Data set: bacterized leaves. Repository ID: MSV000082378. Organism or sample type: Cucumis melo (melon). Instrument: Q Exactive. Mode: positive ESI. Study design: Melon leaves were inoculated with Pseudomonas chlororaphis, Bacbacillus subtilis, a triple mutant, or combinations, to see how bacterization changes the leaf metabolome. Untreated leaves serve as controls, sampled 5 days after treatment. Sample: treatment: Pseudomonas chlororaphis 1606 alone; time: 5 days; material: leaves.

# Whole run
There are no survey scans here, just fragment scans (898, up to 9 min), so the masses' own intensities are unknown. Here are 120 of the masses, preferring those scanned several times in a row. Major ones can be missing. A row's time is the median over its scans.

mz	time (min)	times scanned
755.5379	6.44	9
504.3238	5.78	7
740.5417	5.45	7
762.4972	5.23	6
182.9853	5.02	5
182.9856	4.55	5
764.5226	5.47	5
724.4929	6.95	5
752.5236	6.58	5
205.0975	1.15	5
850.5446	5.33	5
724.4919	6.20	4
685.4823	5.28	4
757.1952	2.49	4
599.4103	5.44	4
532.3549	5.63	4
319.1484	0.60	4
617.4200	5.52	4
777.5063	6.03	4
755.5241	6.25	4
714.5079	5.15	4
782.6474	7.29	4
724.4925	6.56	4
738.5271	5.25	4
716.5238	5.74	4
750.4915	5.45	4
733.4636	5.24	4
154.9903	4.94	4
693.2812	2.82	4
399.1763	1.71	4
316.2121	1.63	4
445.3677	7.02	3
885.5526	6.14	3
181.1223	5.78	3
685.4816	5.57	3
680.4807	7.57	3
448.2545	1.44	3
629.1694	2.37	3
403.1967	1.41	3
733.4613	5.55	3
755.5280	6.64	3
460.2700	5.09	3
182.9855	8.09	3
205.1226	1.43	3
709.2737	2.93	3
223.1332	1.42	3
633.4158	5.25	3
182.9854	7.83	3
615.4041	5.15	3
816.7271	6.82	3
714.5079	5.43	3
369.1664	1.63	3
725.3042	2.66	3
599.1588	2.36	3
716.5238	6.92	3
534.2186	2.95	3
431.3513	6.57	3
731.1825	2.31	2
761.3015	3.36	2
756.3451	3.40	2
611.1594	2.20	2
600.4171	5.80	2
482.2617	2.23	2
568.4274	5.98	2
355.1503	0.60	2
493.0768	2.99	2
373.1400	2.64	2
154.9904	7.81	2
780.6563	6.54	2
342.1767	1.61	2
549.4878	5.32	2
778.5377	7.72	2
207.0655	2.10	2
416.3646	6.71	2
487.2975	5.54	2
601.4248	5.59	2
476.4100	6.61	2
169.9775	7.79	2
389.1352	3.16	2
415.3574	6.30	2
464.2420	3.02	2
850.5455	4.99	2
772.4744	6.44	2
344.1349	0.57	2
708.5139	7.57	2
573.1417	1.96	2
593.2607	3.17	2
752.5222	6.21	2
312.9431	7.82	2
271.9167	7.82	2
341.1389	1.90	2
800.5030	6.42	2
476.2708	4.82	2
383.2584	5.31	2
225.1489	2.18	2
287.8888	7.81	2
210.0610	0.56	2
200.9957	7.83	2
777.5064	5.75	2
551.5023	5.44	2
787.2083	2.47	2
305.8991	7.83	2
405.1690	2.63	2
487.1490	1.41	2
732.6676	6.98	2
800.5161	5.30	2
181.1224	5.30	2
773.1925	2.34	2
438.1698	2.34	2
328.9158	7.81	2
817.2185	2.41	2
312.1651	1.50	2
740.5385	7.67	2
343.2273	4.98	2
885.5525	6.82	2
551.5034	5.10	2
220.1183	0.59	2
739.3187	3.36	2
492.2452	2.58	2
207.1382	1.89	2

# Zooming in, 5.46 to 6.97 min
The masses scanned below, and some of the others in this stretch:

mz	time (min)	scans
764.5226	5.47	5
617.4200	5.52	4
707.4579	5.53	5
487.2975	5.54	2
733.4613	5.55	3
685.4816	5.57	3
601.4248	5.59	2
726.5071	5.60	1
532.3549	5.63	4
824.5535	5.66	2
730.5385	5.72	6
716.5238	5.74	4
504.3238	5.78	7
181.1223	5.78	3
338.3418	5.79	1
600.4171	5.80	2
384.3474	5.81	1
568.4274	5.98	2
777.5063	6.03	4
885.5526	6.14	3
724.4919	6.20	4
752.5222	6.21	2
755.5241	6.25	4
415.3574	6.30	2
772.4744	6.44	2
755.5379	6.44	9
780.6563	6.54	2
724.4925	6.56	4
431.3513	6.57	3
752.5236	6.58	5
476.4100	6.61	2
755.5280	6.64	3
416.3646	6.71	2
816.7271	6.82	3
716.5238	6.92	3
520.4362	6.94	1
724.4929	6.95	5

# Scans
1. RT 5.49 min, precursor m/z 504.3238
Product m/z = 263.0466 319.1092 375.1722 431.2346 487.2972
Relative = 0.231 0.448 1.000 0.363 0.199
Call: Tentatively CC(C)(C)c1cc2c(c(C(C)(C)C)c1)OP(=O)(O)Oc1c(cc(C(C)(C)C)cc1C(C)(C)C)C2 (C29H43O4P, [M+NH4]+). Confidence 0.63.
Possible structures for C29H43O4P [M+NH4]+ (probability): CC(C)(C)c1cc2c(c(C(C)(C)C)c1)OP(=O)(O)Oc1c(cc(C(C)(C)C)cc1C(C)(C)C)C2, p=0.63; other, p=0.37
Fragment ions: 487.2972: C29H44O4P+ loss of NH3; 431.2346: C25H36O4P+ loss of C4H11N; 375.1722: C21H28O4P+ loss of C8H19N; 319.1092: C17H20O4P+ loss of C12H27N; 263.0466: C13H12O4P+

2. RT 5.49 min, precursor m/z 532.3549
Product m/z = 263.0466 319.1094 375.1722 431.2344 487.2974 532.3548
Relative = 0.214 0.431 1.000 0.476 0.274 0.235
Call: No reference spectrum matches. Formula candidates: C31H51NO4P+, score 0.32. Mass differences fit C2H7N to 487.2974.

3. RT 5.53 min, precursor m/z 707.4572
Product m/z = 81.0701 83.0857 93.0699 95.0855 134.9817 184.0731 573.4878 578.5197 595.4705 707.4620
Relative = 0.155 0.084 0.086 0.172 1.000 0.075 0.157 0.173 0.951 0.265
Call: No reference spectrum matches. Formula: undetermined. Low-mass fragments fit 95.0855 C7H11+, 93.0699 C7H9+, 83.0857 C6H11+, 81.0701 C6H9+.

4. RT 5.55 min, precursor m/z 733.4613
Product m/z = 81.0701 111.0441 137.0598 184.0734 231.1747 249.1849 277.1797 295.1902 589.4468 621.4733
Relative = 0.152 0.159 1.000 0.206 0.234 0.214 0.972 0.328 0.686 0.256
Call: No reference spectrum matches. Formula: undetermined. Low-mass fragments fit 111.0441 C6H7O2+, 81.0701 C6H9+.

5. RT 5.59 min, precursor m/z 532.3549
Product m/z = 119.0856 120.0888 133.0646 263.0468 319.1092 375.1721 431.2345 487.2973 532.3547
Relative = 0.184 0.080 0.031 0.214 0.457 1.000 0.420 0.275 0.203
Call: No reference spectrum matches. Formula: undetermined. Mass differences fit C2H7N to 487.2973. Low-mass fragments fit 119.0856 C9H11+.

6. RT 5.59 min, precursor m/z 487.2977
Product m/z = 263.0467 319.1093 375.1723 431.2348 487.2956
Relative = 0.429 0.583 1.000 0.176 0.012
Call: Tentatively CC(C)(C)c1cc2c(c(C(C)(C)C)c1)OP(=O)(O)Oc1c(cc(C(C)(C)C)cc1C(C)(C)C)C2 (C29H43O4P, [M+H]+). Confidence 0.54. Class: Organic phosphoric acids and derivatives.
Possible structures for C29H43O4P [M+H]+ (probability): CC(C)(C)c1cc2c(c(C(C)(C)C)c1)OP(=O)(O)Oc1c(cc(C(C)(C)C)cc1C(C)(C)C)C2, p=0.54; CC(C)(C)c1ccc2c(C(C)(C)C)c1Cc1c(C(C)(C)C)ccc(c1C(C)(C)C)OP(=O)(O)O2, p=0.04; COP1(=O)Oc2c(cc(C(C)(C)C)cc2C(C)(C)C)-c2cc(C(C)(C)C)cc(C(C)(C)C)c2O1, p=0.04; CC(C)(C)c1cc2c(c(C(C)(C)C)c1)Cc1c(cc(C(C)(C)C)cc1C(C)(C)C)OP(=O)(O)O2, p=0.04; other, p=0.34
Fragment ions: 487.2956: C29H44O4P+ precursor; 431.2348: C25H36O4P+ loss of C4H8; 375.1723: C21H28O4P+ loss of C8H16; 319.1093: C17H20O4P+ loss of C12H24; 263.0467: C13H12O4P+

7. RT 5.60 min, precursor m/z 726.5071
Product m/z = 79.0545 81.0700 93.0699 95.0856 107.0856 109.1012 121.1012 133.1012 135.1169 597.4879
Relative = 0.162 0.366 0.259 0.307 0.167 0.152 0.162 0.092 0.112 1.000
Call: [M+NH4]+ of C40H69O8P; a weak lead is CCC=CCC=CCC=CCCCCCCCC(=O)OC(COC(=O)CCCCCCCC=CCC=CCCCCC)COP(=O)(O)OC or something close to it. Confidence 0.66. Class: Glycerophospholipids.
Fragment ions: 135.1169: C10H15+; 133.1012: C10H13+; 121.1012: C9H13+; 109.1012: C8H13+; 107.0856: C8H11+; 95.0856: C7H11+; 93.0699: C7H9+; 81.0700: C6H9+; 79.0545: C6H7+

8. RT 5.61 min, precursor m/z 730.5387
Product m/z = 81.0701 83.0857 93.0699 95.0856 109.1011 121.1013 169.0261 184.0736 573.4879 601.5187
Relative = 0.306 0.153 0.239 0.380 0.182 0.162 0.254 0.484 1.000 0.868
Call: C40H77NO8P+; most likely C40H76NO8P as [M+H]+. No structure assigned. Confidence 0.89. Class: Glycerophospholipids.
Possible structures for C40H73O8P [M+NH4]+ (probability): CCC=CCC=CCC=CCCCCCCCC(=O)OC(COC(=O)CCCCCCCCCCCCCCCCC)COP(=O)(O)OC, p=0.19; other, p=0.81
Fragment ions: 601.5187: C39H69O4+; 573.4879: C37H65O4+; 184.0736: C5H15NO4P+; 169.0261: C4H10O5P+; 121.1013: C9H13+; 109.1011: C8H13+; 95.0856: C7H11+; 93.0699: C7H9+; 83.0857: C6H11+; 81.0701: C6H9+

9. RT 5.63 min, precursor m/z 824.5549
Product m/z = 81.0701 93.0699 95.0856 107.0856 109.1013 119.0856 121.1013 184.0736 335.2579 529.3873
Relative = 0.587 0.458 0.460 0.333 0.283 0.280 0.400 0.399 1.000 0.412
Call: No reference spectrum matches. Formula: undetermined. Low-mass fragments fit 121.1013 C9H13+, 119.0856 C9H11+, 109.1013 C8H13+, 107.0856 C8H11+, 95.0856 C7H11+, 93.0699 C7H9+, 81.0701 C6H9+.

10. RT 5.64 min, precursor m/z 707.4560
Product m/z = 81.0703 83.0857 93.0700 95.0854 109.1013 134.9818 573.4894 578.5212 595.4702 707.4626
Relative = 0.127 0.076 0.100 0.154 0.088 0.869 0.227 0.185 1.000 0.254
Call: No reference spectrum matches. Formula: undetermined. Low-mass fragments fit 109.1013 C8H13+, 95.0854 C7H11+, 93.0700 C7H9+, 83.0857 C6H11+, 81.0703 C6H9+.

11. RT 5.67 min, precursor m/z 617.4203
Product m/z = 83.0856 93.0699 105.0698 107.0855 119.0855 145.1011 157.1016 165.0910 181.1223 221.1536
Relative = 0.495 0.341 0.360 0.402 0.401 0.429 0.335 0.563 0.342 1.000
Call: C40H57O5+; most likely C40H56O5 as [M+H]+. No structure assigned. Confidence 0.88. Class: Prenol lipids.
Fragment ions: 221.1536: C14H21O2+; 181.1223: C11H17O2+; 165.0910: C10H13O2+; 157.1016: C12H13+; 145.1011: C11H13+; 119.0855: C9H11+; 107.0855: C8H11+; 105.0698: C8H9+; 93.0699: C7H9+; 83.0856: C6H11+

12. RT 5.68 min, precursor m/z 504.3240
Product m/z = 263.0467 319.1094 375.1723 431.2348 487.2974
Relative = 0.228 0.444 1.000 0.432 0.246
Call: Tentatively CC(C)(C)c1cc2c(c(C(C)(C)C)c1)OP(=O)(O)Oc1c(cc(C(C)(C)C)cc1C(C)(C)C)C2 (C29H43O4P, [M+NH4]+). Confidence 0.63.
Possible structures for C29H43O4P [M+NH4]+ (probability): CC(C)(C)c1cc2c(c(C(C)(C)C)c1)OP(=O)(O)Oc1c(cc(C(C)(C)C)cc1C(C)(C)C)C2, p=0.63; other, p=0.37
Fragment ions: 487.2974: C29H44O4P+ loss of NH3; 431.2348: C25H36O4P+ loss of C4H11N; 375.1723: C21H28O4P+ loss of C8H19N; 319.1094: C17H20O4P+ loss of C12H27N; 263.0467: C13H12O4P+

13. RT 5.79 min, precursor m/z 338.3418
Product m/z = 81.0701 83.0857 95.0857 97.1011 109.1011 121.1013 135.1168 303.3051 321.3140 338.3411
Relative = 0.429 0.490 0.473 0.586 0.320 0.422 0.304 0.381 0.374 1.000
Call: The ion is C22H44NO+. Confidence 1.00. Class: Fatty Acyls.
Fragment ions: 338.3411: C22H44NO+ precursor; 321.3140: C22H41O+ loss of NH3; 303.3051: C22H39+ loss of H2O + NH3; 135.1168: C10H15+; 121.1013: C9H13+; 109.1011: C8H13+; 97.1011: C7H13+; 95.0857: C7H11+; 83.0857: C6H11+; 81.0701: C6H9+

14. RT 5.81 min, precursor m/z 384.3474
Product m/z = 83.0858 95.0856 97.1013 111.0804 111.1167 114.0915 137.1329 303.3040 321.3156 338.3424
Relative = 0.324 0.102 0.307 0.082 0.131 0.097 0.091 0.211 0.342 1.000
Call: C23H46NO3+; most likely C23H45NO3 as [M+H]+. No structure assigned. Confidence 0.94.
Possible structures for C23H45NO3 [M+H]+ (probability): 23-amino-23-oxotricosanoic acid, NC(=O)CCCCCCCCCCCCCCCCCCCCCC(=O)O, p=0.14; other, p=0.86
Fragment ions: 338.3424: C22H44NO+ loss of CH2O2; 321.3156: C22H41O+ loss of CH5NO2; 303.3040: C22H39+; 137.1329: C10H17+; 114.0915: C6H12NO+; 111.1167: C8H15+; 111.0804: C7H11O+; 97.1013: C7H13+; 95.0856: C7H11+; 83.0858: C6H11+

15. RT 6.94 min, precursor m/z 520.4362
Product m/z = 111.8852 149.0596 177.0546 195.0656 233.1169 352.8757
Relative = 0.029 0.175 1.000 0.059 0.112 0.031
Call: C32H58NO4+; most likely C32H54O4 as [M+NH4]+. No structure assigned. Confidence 0.97.
Fragment ions: 233.1169: C14H17O3+; 195.0656: C10H11O4+; 177.0546: C10H9O3+; 149.0596: C9H9O2+

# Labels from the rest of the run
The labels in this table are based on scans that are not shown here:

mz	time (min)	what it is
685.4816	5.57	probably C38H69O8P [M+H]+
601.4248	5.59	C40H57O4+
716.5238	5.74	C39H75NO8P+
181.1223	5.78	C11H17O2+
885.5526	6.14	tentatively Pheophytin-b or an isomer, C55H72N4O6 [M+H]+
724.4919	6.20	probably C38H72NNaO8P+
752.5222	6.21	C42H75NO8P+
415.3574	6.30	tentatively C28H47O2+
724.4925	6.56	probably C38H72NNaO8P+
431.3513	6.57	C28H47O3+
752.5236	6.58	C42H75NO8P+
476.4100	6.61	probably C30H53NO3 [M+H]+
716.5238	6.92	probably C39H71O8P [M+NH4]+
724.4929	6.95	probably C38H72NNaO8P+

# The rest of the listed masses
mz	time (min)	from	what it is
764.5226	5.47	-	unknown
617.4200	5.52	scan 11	probably C40H56O5 [M+H]+
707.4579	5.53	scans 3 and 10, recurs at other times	unknown (perhaps background, or a peak's tail)
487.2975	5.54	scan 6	tentatively CC(C)(C)c1cc2c(c(C(C)(C)C)c1)OP(=O)(O)Oc1c(cc(C(C)(C)C)cc1C(C)(C)C)C2, C29H43O4P [M+H]+, usually a lab contaminant
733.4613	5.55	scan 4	unknown
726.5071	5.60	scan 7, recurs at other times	tentatively CCC=CCC=CCC=CCCCCCCCC(=O)OC(COC(=O)CCCCCCCC=CCC=CCCCCC)COP(=O)(O)OC or an isomer, C40H69O8P [M+NH4]+ (perhaps background, or a peak's tail)
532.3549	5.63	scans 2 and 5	unknown
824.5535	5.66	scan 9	unknown
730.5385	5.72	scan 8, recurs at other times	probably C40H76NO8P [M+H]+ (perhaps background, or a peak's tail)
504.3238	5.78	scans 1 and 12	tentatively CC(C)(C)c1cc2c(c(C(C)(C)C)c1)OP(=O)(O)Oc1c(cc(C(C)(C)C)cc1C(C)(C)C)C2, C29H43O4P [M+NH4]+, usually a lab contaminant
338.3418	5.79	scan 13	C22H44NO+
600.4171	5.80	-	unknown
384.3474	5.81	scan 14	probably C23H45NO3 [M+H]+
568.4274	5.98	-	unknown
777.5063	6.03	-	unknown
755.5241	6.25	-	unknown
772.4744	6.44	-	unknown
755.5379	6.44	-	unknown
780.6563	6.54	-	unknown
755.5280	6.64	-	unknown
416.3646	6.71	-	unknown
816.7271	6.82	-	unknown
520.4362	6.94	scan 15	probably C32H54O4 [M+NH4]+